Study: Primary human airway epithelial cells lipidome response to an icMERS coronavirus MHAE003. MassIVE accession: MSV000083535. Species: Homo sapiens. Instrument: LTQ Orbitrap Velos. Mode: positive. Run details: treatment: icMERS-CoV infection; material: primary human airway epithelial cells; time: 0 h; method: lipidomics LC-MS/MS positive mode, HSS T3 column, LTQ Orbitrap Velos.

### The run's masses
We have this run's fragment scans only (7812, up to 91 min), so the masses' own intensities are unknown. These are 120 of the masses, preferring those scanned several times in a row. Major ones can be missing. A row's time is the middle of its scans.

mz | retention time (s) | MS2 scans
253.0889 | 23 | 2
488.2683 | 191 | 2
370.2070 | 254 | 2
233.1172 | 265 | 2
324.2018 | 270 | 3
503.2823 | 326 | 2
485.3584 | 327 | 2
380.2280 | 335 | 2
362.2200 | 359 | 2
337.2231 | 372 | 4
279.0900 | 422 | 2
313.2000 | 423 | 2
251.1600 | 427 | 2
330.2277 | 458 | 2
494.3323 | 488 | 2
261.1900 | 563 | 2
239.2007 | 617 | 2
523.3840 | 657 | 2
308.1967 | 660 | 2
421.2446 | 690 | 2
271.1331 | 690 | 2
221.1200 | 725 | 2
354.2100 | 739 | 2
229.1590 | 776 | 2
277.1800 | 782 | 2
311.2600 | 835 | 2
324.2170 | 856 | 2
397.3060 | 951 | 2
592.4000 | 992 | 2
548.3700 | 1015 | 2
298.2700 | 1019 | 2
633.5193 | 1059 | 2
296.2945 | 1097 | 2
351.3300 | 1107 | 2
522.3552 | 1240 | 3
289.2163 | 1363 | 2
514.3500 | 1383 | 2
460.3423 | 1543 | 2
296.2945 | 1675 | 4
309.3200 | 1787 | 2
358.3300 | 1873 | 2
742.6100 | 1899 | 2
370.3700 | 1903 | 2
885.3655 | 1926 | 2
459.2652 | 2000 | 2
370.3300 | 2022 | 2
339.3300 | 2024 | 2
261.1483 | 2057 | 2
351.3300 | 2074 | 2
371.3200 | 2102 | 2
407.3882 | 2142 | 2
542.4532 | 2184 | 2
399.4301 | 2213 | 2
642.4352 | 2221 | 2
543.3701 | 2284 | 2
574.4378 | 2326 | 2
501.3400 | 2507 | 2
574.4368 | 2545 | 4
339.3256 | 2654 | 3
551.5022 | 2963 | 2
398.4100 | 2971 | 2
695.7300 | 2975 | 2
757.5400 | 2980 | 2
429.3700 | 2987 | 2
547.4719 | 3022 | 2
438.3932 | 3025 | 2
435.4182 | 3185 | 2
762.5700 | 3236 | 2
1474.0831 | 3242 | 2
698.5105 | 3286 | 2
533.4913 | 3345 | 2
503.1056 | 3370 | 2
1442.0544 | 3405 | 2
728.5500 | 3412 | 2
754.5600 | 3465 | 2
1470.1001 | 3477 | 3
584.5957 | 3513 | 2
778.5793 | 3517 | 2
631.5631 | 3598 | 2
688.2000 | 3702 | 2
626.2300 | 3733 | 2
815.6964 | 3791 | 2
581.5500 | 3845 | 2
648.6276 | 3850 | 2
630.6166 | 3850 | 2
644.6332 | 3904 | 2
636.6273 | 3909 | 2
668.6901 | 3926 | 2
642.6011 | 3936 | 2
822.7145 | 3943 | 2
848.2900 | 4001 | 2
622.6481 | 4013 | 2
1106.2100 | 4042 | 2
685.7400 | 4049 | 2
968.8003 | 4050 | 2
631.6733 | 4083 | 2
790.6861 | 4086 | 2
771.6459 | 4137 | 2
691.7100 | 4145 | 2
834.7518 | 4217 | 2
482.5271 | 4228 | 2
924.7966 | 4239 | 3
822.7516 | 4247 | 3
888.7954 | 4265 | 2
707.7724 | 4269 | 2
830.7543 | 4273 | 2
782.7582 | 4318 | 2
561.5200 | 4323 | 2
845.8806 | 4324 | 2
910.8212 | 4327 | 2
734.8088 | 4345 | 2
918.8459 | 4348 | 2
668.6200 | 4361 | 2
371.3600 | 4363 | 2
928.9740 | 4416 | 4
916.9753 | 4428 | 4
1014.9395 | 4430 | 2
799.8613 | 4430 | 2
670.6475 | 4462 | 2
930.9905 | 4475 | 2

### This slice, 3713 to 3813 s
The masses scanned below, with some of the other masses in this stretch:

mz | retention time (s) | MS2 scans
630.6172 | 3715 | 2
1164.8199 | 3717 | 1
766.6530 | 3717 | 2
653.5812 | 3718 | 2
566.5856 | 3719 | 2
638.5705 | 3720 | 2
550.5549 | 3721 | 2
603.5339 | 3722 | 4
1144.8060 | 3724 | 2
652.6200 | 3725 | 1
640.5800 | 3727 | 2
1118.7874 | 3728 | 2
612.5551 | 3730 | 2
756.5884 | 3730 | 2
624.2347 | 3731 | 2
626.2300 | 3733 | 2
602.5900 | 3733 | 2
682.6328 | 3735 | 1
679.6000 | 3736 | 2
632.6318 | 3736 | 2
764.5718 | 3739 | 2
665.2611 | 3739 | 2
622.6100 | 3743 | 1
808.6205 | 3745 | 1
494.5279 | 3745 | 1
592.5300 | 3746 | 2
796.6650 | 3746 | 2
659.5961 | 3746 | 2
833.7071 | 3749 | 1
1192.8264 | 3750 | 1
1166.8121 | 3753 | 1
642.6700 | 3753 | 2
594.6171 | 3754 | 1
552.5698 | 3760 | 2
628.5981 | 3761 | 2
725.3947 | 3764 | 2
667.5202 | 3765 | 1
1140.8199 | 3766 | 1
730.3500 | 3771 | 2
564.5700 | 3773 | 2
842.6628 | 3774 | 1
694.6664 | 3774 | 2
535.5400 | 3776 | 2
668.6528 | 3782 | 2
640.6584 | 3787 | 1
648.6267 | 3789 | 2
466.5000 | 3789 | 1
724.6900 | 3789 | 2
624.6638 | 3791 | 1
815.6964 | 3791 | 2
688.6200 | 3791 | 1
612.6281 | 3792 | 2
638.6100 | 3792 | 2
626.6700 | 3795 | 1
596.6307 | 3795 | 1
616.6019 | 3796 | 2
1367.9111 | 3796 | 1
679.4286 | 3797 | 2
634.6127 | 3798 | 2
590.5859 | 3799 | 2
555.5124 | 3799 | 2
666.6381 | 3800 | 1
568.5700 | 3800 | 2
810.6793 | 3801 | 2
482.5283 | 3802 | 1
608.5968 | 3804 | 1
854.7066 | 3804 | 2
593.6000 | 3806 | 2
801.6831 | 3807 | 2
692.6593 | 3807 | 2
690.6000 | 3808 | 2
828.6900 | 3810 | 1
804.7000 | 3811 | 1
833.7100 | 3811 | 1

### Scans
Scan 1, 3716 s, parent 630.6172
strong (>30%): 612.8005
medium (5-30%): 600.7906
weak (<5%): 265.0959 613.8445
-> Composition C42H80NO2+; not identified further. A better scan would help confirm this. Much of the strong signal is not assigned to this ion.

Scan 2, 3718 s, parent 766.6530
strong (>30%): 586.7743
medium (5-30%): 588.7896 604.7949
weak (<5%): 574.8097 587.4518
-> Composition C46H88NO7+; not identified further. A better scan would help confirm this. Much of the strong signal is not assigned to this ion.

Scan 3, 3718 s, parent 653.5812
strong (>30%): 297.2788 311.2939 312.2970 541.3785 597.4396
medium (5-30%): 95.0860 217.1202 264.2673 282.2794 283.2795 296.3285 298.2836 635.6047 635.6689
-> By mass alone: 95.0860 C7H11+. No confident formula. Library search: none.

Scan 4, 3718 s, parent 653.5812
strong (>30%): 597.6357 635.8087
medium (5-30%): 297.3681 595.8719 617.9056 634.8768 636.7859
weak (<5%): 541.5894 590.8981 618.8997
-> Reads as inorganic or metal-containing ion. A better scan would help confirm this. Estimated probability 0.78.

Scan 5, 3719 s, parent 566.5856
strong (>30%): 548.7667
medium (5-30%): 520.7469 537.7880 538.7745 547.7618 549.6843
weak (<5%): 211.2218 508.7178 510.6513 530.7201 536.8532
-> Composition C37H76NO2+; not identified further. A better scan would help confirm this.

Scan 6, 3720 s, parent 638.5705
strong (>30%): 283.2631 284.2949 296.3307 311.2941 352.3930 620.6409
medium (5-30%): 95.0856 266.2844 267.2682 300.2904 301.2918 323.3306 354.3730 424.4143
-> Composition C39H76NO5+; not identified further. Estimated probability 0.94.
Annotated peaks: 95.0856 = C7H11+ | 266.2844 = C18H36N+ | 267.2682 = C18H35O+ | 283.2631 = C18H35O2+ | 284.2949 = C18H38NO+ | 296.3307 = C20H42N+ | 300.2904 = C18H38NO2+ | 311.2941 = C20H39O2+ | 323.3306 = C22H43O+ | 352.3930 = C24H50N+ | 354.3730 = C23H48NO+ | 424.4143 = C27H54NO2+

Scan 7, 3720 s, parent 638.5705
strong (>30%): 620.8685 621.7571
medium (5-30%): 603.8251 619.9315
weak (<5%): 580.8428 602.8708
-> Composition C39H76NO5+; not identified further. A better scan would help confirm this. Much of the strong signal is not assigned to this ion.

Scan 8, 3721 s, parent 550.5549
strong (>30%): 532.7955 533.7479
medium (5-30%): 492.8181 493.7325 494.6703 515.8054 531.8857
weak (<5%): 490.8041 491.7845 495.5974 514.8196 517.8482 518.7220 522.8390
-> Composition C36H72NO2+; not identified further. A better scan would help confirm this.

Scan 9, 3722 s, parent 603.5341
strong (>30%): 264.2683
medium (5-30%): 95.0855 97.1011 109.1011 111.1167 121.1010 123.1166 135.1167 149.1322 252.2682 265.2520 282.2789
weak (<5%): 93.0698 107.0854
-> Tentative composition C39H71O4+. A better scan would help confirm this. Much of the strong signal is not assigned to this ion.

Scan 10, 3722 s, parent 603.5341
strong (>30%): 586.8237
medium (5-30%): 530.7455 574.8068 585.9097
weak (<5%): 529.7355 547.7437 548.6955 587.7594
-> Composition C39H71O4+; not identified further. A better scan would help confirm this. Much of the strong signal is not assigned to this ion.

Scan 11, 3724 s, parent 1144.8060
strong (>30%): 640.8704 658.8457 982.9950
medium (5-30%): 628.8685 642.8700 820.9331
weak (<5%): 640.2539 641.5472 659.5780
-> Tentative composition C62H114NO17+. A better scan would help confirm this. Much of the strong signal is not assigned to this ion.

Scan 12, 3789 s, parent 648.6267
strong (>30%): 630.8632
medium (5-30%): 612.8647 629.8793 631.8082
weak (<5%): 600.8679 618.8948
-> Composition C42H82NO3+; not identified further. A better scan would help confirm this.

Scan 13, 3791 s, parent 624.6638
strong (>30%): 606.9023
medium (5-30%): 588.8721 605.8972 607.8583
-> Tentative composition C41H86NO2+. A better scan would help confirm this.

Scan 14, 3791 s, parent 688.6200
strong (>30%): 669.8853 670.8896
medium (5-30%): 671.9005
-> Tentative composition C42H83NNaO4+. Another ion of the same compound would help confirm this.

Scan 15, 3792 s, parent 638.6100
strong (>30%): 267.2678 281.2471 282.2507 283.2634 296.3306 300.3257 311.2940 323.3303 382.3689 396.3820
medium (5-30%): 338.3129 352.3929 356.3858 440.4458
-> Tentative formulas, best first: C40H80NO4+ 0.27. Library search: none.

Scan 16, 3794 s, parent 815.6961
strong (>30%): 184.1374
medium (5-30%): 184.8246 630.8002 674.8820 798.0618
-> Tentatively the lipid SM 42:1;O2 (C47H95N2O6P, [M+H]+). A better scan would help confirm this. Estimated probability 0.59.

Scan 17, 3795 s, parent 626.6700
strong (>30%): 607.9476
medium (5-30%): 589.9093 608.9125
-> Tentative composition C41H86NO2+. The selected precursor is its M+2 isotope peak.

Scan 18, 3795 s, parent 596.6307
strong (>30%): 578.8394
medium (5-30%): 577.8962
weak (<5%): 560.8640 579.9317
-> Reads as inorganic or metal-containing ion. A better scan would help confirm this. Estimated probability 0.78.

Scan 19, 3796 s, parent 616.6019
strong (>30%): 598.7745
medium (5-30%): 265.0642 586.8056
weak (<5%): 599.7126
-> Composition C41H78NO2+; not identified further. A better scan would help confirm this. Much of the strong signal is not assigned to this ion.

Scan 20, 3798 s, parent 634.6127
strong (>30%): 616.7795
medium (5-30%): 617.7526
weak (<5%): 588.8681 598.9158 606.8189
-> Composition C41H80NO3+; not identified further. A better scan would help confirm this.

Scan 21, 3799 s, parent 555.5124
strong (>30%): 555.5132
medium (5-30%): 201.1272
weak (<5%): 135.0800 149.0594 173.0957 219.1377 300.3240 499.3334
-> Tentative formulas, best first: C38H67O2+ 0.86. Under C38H67O2+: fragment formulas: 219.1377 C14H19O2+, 201.1272 C14H17O+, 173.0957 C12H13O+. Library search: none.

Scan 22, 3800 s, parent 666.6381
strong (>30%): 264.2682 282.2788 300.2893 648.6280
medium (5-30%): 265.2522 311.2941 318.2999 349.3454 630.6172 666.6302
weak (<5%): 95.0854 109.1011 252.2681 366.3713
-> Ion C42H84NO4+, likely [M+H]+ of C42H83NO4; structure open. Estimated probability 1.00.
Annotated peaks: 264.2682 = C18H34N+ | 265.2522 = C18H33O+ | 282.2788 = C18H36NO+ | 300.2893 = C18H38NO2+ | 311.2941 = C20H39O2+ | 318.2999 = C18H40NO3+ | 349.3454 = C24H45O+ | 630.6172 = C42H80NO2+ loss of 2 H2O | 648.6280 = C42H82NO3+ loss of H2O

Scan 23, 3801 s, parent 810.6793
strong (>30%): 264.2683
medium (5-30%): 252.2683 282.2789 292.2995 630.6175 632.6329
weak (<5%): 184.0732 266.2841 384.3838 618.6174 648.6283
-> hexosylceramide; HexCer 18:1;O2/24:1; C48H91NO8; [M+H]+. Double-bond positions are not determined.
Annotated peaks: 252.2683 = C17H34N+ | 264.2683 = C18H34N+ | 282.2789 = C18H36NO+ | 292.2995 = C20H38N+ | 630.6175 = C42H80NO2+ | 632.6329 = C42H82NO2+

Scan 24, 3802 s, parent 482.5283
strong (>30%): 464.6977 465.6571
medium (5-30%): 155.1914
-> Tentative composition C32H68NO+.

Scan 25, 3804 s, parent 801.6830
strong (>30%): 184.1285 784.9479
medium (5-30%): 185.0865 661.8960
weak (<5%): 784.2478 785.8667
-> Tentative composition C46H94N2O6P+. Much of the strong signal is not assigned to this ion.

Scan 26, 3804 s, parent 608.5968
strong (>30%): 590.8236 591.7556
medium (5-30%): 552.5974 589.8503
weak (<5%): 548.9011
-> Composition C39H78NO3+; not identified further. A better scan would help confirm this.

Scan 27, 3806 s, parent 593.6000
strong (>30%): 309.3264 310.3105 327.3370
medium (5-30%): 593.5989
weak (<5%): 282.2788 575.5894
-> [M+H]+ of C38H76N2O2; probably CCCCCCCCCCCCCCCCCC(=O)NCCNC(=O)CCCCCCCCCCCCCCCCC or a near isomer. Estimated probability 0.74. Class: Fatty Acyls.
Annotated peaks: 309.3264 = C20H41N2+ | 310.3105 = C20H40NO+ | 327.3370 = C20H43N2O+ | 593.5989 = precursor

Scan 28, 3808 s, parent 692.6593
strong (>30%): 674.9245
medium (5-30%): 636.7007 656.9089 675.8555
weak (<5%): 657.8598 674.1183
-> Reads as inorganic or metal-containing ion. A better scan would help confirm this. Estimated probability 0.76.

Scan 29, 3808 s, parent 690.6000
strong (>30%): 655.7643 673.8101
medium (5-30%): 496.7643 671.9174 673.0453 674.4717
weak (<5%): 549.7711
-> Composition C43H80NO5+; not identified further. A better scan would help confirm this. Much of the strong signal is not assigned to this ion.

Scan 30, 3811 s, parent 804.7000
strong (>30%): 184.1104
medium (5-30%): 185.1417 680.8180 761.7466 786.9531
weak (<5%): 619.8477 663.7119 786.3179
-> Tentatively the lipid SM 41:0;O2 (C46H95N2O6P, [M+H]+). The selected precursor is its M+1 isotope peak. Estimated probability 0.68.

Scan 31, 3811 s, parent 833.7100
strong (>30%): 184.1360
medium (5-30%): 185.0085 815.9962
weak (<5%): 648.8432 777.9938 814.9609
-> Tentative composition C47H98N2O7P+. A better scan would help confirm this.

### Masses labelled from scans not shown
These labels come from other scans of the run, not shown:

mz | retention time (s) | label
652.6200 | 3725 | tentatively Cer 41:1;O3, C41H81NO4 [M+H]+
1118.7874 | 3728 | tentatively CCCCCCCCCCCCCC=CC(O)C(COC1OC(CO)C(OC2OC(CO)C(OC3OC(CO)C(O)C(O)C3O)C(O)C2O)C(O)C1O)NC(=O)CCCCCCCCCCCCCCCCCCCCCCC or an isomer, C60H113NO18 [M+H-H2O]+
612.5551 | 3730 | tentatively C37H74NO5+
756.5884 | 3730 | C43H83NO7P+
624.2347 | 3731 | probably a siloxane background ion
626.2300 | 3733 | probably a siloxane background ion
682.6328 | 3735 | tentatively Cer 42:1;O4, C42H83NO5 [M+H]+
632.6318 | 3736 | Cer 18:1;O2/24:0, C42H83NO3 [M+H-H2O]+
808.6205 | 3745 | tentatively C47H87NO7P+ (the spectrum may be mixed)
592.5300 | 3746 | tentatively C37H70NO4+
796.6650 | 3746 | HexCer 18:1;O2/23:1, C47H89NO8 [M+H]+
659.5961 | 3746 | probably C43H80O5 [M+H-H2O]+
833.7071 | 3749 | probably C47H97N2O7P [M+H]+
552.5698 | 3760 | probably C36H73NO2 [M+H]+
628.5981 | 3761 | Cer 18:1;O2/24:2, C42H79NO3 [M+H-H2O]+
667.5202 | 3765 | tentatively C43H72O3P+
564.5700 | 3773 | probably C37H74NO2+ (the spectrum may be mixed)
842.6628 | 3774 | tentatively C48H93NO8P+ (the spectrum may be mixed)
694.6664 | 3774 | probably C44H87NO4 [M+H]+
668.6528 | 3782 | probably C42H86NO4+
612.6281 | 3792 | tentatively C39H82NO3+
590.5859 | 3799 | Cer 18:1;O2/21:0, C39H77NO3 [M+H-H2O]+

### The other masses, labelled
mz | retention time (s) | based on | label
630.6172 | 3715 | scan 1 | probably C42H80NO2+ (the spectrum may be mixed)
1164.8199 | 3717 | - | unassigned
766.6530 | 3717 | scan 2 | probably C46H88NO7+ (the spectrum may be mixed)
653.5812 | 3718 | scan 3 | unassigned
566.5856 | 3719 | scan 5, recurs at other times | probably C37H76NO2+ (perhaps background, or a peak's tail)
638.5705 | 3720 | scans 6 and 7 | C39H76NO5+
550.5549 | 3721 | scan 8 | probably C36H72NO2+
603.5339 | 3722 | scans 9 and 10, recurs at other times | tentatively C39H71O4+ (the spectrum may be mixed) (perhaps background, or a peak's tail)
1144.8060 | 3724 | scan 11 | tentatively C62H114NO17+ (the spectrum may be mixed)
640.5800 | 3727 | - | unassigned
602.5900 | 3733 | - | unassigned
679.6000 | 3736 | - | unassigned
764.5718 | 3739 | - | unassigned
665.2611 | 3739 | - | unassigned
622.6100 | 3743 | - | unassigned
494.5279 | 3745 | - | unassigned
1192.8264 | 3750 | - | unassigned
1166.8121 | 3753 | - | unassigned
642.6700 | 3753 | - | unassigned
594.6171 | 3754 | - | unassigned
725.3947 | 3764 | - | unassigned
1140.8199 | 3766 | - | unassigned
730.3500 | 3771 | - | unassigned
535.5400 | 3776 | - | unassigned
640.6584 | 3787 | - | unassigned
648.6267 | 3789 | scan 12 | probably C42H82NO3+
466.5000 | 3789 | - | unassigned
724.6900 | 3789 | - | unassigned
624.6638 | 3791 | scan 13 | tentatively C41H86NO2+
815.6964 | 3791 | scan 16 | tentatively SM 42:1;O2, C47H95N2O6P [M+H]+
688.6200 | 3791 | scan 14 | tentatively C42H83NNaO4+
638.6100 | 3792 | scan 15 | unassigned
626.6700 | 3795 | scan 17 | perhaps an isotope peak of C41H86NO2+
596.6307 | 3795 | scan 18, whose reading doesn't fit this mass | unassigned
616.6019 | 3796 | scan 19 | probably C41H78NO2+ (the spectrum may be mixed)
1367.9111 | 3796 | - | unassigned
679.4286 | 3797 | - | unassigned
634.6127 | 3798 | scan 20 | probably C41H80NO3+
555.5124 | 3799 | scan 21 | unassigned
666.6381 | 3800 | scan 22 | probably C42H83NO4 [M+H]+
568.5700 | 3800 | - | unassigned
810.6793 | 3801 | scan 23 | HexCer 18:1;O2/24:1, C48H91NO8 [M+H]+
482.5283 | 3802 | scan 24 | tentatively C32H68NO+
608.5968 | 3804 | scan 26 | probably C39H78NO3+
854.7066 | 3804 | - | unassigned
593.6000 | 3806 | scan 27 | likely CCCCCCCCCCCCCCCCCC(=O)NCCNC(=O)CCCCCCCCCCCCCCCCC or an isomer, C38H76N2O2 [M+H]+, usually a lab contaminant
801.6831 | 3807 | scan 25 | tentatively C46H94N2O6P+ (the spectrum may be mixed)
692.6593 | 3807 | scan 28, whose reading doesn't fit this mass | unassigned
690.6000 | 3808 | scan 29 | probably C43H80NO5+ (the spectrum may be mixed)
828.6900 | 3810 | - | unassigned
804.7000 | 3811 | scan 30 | perhaps an isotope peak of C46H96N2O6P+
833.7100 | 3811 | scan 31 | tentatively C47H98N2O7P+